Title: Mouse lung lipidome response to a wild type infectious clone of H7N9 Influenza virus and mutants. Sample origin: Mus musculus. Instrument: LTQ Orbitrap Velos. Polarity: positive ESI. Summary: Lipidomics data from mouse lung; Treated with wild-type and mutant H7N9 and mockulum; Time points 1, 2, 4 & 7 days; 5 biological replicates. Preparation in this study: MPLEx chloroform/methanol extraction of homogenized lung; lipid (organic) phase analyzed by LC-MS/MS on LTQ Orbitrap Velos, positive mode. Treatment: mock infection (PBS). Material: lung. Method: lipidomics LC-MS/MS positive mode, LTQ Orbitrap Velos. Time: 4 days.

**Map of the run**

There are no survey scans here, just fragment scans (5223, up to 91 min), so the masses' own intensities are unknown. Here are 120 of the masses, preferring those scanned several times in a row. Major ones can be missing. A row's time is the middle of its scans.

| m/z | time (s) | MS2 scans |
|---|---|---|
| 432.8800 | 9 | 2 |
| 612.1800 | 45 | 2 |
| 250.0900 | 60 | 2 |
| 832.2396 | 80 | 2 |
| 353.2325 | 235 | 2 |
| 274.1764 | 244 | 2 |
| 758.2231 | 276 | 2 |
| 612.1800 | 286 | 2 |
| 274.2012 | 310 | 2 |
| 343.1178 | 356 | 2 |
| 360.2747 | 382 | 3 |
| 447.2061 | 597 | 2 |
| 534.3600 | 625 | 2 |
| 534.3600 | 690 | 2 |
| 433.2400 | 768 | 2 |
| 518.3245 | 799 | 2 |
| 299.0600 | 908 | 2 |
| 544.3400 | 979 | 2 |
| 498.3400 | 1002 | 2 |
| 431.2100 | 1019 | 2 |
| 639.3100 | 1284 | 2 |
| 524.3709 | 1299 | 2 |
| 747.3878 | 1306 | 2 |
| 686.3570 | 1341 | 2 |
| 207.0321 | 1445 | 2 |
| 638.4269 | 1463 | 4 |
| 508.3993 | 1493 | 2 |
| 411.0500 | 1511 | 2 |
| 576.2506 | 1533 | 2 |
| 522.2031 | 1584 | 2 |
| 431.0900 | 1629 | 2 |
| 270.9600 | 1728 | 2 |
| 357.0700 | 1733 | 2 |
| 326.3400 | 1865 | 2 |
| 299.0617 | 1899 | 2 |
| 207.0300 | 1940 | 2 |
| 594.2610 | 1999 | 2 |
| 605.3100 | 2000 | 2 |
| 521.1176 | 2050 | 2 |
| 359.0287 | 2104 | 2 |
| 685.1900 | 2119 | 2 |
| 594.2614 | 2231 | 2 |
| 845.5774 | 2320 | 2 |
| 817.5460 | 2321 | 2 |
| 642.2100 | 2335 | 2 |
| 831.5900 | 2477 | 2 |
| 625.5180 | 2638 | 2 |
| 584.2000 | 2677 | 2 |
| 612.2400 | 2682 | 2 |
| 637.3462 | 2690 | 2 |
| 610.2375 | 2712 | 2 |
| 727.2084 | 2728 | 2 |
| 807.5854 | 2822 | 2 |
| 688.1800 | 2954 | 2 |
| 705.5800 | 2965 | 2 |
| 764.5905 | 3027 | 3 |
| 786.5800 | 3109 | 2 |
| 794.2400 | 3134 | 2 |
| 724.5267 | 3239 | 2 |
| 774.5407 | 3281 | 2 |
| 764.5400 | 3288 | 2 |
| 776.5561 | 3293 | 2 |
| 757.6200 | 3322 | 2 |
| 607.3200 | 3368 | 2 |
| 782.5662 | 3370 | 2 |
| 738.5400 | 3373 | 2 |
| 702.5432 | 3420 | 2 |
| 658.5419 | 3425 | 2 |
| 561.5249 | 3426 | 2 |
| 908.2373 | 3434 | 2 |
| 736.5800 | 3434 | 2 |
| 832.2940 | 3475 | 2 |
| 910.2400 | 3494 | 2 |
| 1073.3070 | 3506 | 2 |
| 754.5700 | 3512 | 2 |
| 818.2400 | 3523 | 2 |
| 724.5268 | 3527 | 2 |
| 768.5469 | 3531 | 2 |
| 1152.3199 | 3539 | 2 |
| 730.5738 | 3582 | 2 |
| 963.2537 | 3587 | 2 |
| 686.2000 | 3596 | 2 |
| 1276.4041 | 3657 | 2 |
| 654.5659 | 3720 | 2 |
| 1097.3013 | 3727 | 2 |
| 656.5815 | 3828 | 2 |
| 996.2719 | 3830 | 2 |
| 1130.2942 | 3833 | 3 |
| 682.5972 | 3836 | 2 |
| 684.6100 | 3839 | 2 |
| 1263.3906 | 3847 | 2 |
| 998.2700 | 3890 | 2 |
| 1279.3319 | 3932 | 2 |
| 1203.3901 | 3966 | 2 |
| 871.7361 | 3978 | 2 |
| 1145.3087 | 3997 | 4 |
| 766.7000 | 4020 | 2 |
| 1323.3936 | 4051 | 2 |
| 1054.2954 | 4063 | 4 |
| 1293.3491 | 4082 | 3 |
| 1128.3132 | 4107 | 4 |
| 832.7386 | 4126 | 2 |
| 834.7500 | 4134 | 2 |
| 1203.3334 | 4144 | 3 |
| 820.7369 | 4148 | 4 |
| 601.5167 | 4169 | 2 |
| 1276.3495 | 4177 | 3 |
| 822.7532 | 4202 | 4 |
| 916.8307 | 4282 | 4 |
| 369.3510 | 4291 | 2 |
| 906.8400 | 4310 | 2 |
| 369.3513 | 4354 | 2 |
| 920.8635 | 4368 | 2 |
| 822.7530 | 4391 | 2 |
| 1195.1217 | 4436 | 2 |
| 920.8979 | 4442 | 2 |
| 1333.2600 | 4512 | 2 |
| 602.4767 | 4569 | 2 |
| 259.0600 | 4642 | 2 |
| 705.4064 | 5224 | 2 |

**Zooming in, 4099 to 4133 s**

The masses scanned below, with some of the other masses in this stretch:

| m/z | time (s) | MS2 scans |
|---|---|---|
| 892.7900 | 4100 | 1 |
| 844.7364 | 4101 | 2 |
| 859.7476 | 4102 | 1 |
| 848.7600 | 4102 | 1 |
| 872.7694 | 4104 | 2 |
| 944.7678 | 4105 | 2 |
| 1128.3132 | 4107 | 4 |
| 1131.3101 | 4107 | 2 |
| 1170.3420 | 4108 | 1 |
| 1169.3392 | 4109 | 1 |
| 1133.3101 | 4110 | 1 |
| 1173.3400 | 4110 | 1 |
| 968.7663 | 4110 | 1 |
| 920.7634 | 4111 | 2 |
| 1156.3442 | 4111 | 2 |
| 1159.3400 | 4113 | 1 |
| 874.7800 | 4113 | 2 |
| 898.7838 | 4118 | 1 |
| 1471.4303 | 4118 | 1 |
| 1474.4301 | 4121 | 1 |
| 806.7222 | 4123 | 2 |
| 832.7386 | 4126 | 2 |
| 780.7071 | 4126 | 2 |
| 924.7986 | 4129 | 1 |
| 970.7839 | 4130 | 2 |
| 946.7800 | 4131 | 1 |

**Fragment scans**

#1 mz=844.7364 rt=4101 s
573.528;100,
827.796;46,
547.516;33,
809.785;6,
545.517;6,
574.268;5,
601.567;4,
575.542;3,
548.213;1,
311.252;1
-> Ion formula C53H98NO6+; adduct and structure open. This scan alone may not settle the call.

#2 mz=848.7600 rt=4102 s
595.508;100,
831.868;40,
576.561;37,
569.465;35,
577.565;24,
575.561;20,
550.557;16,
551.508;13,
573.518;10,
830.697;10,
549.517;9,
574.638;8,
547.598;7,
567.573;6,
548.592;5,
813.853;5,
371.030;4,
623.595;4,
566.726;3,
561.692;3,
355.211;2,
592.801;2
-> Best ion formula, uncertain: C53H100NO6+. What was isolated is the M+2 isotope of that ion.

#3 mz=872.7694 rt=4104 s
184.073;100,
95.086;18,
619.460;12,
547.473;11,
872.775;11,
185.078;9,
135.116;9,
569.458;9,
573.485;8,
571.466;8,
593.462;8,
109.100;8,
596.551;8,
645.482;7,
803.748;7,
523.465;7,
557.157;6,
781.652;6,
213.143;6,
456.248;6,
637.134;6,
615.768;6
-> Small ions: 135.116 C10H15+, 95.086 C7H11+.

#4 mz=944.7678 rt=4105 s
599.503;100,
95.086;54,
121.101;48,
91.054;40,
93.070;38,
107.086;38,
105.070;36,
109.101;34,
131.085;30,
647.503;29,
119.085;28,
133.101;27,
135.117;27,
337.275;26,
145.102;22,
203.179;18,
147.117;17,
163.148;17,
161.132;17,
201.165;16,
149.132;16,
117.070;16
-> Ion formula C61H102NO6+; adduct and structure open. Likely class: Glycerolipids.
Peaks:
  91.054 C7H7+
  93.070 C7H9+
  95.086 C7H11+
  105.070 C8H9+
  107.086 C8H11+
  109.101 C8H13+
  117.070 C9H9+
  119.085 C9H11+
  121.101 C9H13+
  131.085 C10H11+
  133.101 C10H13+
  135.117 C10H15+
  145.102 C11H13+
  147.117 C11H15+
  149.132 C11H17+
  161.132 C12H17+
  163.148 C12H19+
  201.165 C15H21+
  203.179 C15H23+
  337.275 C21H37O3+
  599.503 C39H67O4+
  647.503 C43H67O4+

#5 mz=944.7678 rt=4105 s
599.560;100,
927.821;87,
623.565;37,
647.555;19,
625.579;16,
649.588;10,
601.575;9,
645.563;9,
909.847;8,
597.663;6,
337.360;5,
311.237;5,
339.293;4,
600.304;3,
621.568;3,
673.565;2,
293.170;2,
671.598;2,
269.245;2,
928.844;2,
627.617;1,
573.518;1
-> Best ion formula, uncertain: C61H102NO6+. This scan alone may not settle the call.
Peaks:
  311.237 C22H31O+
  599.560 C37H75O5+
  601.575 C37H77O5+
  623.565 C42H73NO2+•
  625.579 C39H77O5+
  645.563 C45H73O2+

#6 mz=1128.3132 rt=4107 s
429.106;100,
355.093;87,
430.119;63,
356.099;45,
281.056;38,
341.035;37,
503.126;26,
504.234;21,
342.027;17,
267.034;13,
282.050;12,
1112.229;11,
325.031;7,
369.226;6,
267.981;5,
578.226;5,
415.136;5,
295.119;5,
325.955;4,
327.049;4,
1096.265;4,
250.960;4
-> Reads as siloxane background ion. This scan alone may not settle the call.

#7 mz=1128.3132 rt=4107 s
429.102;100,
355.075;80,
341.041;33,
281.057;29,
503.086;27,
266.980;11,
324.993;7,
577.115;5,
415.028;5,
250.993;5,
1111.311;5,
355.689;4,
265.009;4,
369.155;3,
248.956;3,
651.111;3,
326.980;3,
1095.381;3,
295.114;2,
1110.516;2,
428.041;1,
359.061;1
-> Reads as siloxane background ion. This scan alone may not settle the call.

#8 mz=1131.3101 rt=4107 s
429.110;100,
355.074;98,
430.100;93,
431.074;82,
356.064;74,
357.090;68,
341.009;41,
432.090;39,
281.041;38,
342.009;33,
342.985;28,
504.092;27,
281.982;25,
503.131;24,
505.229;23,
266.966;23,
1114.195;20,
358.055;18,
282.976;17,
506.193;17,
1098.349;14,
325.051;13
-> Reads as siloxane background ion. This scan alone may not settle the call.

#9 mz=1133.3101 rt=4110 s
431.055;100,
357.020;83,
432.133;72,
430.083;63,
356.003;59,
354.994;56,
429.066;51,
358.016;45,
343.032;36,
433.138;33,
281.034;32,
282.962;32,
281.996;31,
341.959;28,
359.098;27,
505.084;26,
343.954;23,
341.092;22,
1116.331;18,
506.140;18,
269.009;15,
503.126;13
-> Reads as siloxane background ion. This scan alone may not settle the call.

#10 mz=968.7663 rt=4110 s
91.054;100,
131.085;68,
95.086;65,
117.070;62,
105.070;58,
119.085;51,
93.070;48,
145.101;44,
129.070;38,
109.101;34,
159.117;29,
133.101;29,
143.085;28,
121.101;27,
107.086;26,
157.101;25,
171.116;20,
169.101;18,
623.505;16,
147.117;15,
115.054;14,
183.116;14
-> Likely formula C63H98O6 ([M+NH4]+, ion C63H102NO6+). Likely class: Glycerolipids.
Peaks:
  91.054 C7H7+
  93.070 C7H9+
  95.086 C7H11+
  105.070 C8H9+
  107.086 C8H11+
  109.101 C8H13+
  115.054 C9H7+
  117.070 C9H9+
  119.085 C9H11+
  121.101 C9H13+
  129.070 C10H9+
  131.085 C10H11+
  133.101 C10H13+
  143.085 C11H11+
  145.101 C11H13+
  147.117 C11H15+
  157.101 C12H13+
  159.117 C12H15+
  169.101 C13H13+
  171.116 C13H15+
  183.116 C14H15+
  623.505 C41H67O4+

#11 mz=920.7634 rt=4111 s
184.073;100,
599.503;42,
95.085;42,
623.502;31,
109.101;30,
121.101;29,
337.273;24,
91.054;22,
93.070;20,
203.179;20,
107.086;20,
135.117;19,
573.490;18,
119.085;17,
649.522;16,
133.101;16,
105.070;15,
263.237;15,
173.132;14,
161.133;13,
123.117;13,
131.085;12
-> C59H98O6, [M+NH4]+: TG 56:8 or an isomer (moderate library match).
Peaks:
  91.054 C7H7+
  93.070 C7H9+
  95.085 C7H11+
  105.070 C8H9+
  107.086 C8H11+
  109.101 C8H13+
  119.085 C9H11+
  121.101 C9H13+
  123.117 C9H15+
  131.085 C10H11+
  133.101 C10H13+
  135.117 C10H15+
  161.133 C12H17+
  173.132 C13H17+
  203.179 C15H23+
  263.237 C18H31O+
  337.273 C21H37O3+
  599.503 C39H67O4+
  623.502 C41H67O4+

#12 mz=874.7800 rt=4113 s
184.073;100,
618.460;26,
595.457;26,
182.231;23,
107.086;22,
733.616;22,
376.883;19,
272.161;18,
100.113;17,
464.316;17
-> Small ions: 107.086 C8H11+, 100.113 C6H14N+.

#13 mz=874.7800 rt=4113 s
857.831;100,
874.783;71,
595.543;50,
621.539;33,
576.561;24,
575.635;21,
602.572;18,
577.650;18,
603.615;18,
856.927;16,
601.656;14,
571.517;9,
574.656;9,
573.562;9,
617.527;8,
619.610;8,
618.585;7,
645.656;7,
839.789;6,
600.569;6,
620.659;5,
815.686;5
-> Best ion formula, uncertain: C55H104NO6+. This scan alone may not settle the call.

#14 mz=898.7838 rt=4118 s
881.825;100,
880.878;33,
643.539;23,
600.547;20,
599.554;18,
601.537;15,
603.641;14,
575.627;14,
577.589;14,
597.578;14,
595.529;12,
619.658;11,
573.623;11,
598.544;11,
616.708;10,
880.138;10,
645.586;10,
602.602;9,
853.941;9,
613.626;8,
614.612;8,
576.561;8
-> Best ion formula, uncertain: C57H104NO6+.

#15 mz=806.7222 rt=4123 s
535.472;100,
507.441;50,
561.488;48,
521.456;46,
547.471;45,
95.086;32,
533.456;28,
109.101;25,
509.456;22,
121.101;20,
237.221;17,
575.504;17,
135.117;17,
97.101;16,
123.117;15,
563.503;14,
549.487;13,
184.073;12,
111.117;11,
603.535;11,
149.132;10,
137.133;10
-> Lipid: TG 47:2 (C50H92O6, [M+NH4]+).
Peaks:
  95.086 C7H11+
  97.101 C7H13+
  109.101 C8H13+
  111.117 C8H15+
  121.101 C9H13+
  123.117 C9H15+
  135.117 C10H15+
  137.133 C10H17+
  149.132 C11H17+
  237.221 C16H29O+
  507.441 C32H59O4+
  509.456 C32H61O4+
  521.456 C33H61O4+
  533.456 C34H61O4+
  535.472 C34H63O4+
  547.471 C35H63O4+
  549.487 C35H65O4+
  561.488 C36H65O4+
  563.503 C36H67O4+
  575.504 C37H67O4+
  603.535 C39H71O4+

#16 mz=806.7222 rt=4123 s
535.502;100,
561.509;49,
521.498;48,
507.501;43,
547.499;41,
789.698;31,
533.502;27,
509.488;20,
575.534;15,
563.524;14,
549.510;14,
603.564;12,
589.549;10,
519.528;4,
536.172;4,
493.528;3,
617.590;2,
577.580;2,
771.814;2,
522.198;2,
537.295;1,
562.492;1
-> Best ion formula, uncertain: C50H96NO6+.

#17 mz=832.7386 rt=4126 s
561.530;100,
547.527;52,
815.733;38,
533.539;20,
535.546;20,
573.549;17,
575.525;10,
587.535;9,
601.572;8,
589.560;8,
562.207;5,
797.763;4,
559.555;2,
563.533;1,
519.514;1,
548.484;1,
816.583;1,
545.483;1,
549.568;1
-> Best ion formula, uncertain: C52H98NO6+.

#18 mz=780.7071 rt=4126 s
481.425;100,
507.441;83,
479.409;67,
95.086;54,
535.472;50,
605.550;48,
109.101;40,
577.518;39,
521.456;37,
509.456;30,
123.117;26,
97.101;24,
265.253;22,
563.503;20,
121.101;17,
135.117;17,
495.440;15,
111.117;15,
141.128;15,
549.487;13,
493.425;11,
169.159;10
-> [M+NH4]+ of TG 45:1, C48H90O6 (rule-based lipid annotation).
Peaks:
  95.086 C7H11+
  97.101 C7H13+
  109.101 C8H13+
  111.117 C8H15+
  121.101 C9H13+
  123.117 C9H15+
  135.117 C10H15+
  141.128 C9H17O+
  169.159 C11H21O+
  265.253 C18H33O+
  479.409 C30H55O4+
  481.425 C30H57O4+
  493.425 C31H57O4+
  495.440 C31H59O4+
  507.441 C32H59O4+
  509.456 C32H61O4+
  521.456 C33H61O4+
  535.472 C34H63O4+
  549.487 C35H65O4+
  563.503 C36H67O4+
  577.518 C37H69O4+
  605.550 C39H73O4+ loss of C9H21NO2

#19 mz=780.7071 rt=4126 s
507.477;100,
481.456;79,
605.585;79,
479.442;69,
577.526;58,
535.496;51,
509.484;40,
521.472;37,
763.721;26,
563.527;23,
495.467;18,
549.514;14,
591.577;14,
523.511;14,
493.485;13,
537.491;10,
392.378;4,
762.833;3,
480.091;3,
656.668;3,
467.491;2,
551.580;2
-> Ion formula C48H94NO6+; adduct and structure open.

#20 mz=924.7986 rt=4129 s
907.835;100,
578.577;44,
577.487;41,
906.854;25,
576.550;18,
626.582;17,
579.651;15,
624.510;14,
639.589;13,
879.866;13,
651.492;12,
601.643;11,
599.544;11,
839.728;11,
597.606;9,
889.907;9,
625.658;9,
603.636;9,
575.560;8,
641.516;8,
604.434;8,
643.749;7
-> Best ion formula, uncertain: C59H106NO6+.

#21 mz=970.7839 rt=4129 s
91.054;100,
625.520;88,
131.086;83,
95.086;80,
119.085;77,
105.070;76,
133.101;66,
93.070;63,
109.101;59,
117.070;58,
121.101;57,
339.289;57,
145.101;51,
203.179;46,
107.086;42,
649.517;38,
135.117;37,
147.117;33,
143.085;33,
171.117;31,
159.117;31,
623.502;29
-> Best ion formula, uncertain: C63H104NO6+.
Peaks:
  91.054 C7H7+
  93.070 C7H9+
  95.086 C7H11+
  105.070 C8H9+
  107.086 C8H11+
  109.101 C8H13+
  117.070 C9H9+
  119.085 C9H11+
  121.101 C9H13+
  131.086 C10H11+
  133.101 C10H13+
  135.117 C10H15+
  143.085 C11H11+
  145.101 C11H13+
  147.117 C11H15+
  159.117 C12H15+
  171.117 C13H15+
  203.179 C15H23+
  339.289 C21H39O3+
  623.502 C41H67O4+
  625.520 C41H69O4+
  649.517 C43H69O4+

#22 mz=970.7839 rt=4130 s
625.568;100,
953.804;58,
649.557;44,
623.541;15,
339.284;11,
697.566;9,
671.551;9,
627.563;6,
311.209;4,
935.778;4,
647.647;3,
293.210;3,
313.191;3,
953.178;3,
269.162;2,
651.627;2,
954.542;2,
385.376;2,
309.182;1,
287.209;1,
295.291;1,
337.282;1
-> Best ion formula, uncertain: C63H104NO6+.
Peaks:
  623.541 C42H71O3+
  649.557 C44H73O3+

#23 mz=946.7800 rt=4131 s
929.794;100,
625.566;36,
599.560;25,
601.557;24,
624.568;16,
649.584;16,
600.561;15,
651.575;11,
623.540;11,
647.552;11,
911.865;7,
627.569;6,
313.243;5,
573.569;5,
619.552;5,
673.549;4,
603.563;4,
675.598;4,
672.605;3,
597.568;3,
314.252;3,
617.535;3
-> Best ion formula, uncertain: C61H104NO6+. This scan alone may not settle the call.
Peaks:
  599.560 C37H75O5+
  600.561 C44H72+•
  601.557 C40H73O3+
  623.540 C42H71O3+

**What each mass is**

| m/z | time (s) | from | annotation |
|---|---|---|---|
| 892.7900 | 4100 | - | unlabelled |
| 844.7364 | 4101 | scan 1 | probably C53H98NO6+ |
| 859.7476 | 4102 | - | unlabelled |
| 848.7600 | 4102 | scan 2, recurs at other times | perhaps an isotope peak of C53H100NO6+ (perhaps background, or a peak's tail) |
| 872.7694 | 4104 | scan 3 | unlabelled |
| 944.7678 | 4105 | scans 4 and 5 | C61H102NO6+ |
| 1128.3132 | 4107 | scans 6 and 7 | probably a siloxane background ion |
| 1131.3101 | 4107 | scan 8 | probably a siloxane background ion |
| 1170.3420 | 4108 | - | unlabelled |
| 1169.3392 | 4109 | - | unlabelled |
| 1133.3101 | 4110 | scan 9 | probably a siloxane background ion |
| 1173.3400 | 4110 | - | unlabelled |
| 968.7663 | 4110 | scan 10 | probably C63H98O6 [M+NH4]+ |
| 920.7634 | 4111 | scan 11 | tentatively TG 56:8 or an isomer, C59H98O6 [M+NH4]+ |
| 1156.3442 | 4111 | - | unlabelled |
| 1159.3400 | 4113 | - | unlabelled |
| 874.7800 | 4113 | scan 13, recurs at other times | tentatively C55H104NO6+ (perhaps background, or a peak's tail) |
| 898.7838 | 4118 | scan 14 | tentatively C57H104NO6+ |
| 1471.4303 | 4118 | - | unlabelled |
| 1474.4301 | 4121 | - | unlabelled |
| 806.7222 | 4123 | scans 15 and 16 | TG 47:2, C50H92O6 [M+NH4]+ |
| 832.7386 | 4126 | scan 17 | tentatively C52H98NO6+ |
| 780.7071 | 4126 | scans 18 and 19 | TG 45:1, C48H90O6 [M+NH4]+ |
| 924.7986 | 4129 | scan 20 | tentatively C59H106NO6+ |
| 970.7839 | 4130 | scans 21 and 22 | tentatively C63H104NO6+ |
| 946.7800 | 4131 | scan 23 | tentatively C61H104NO6+ |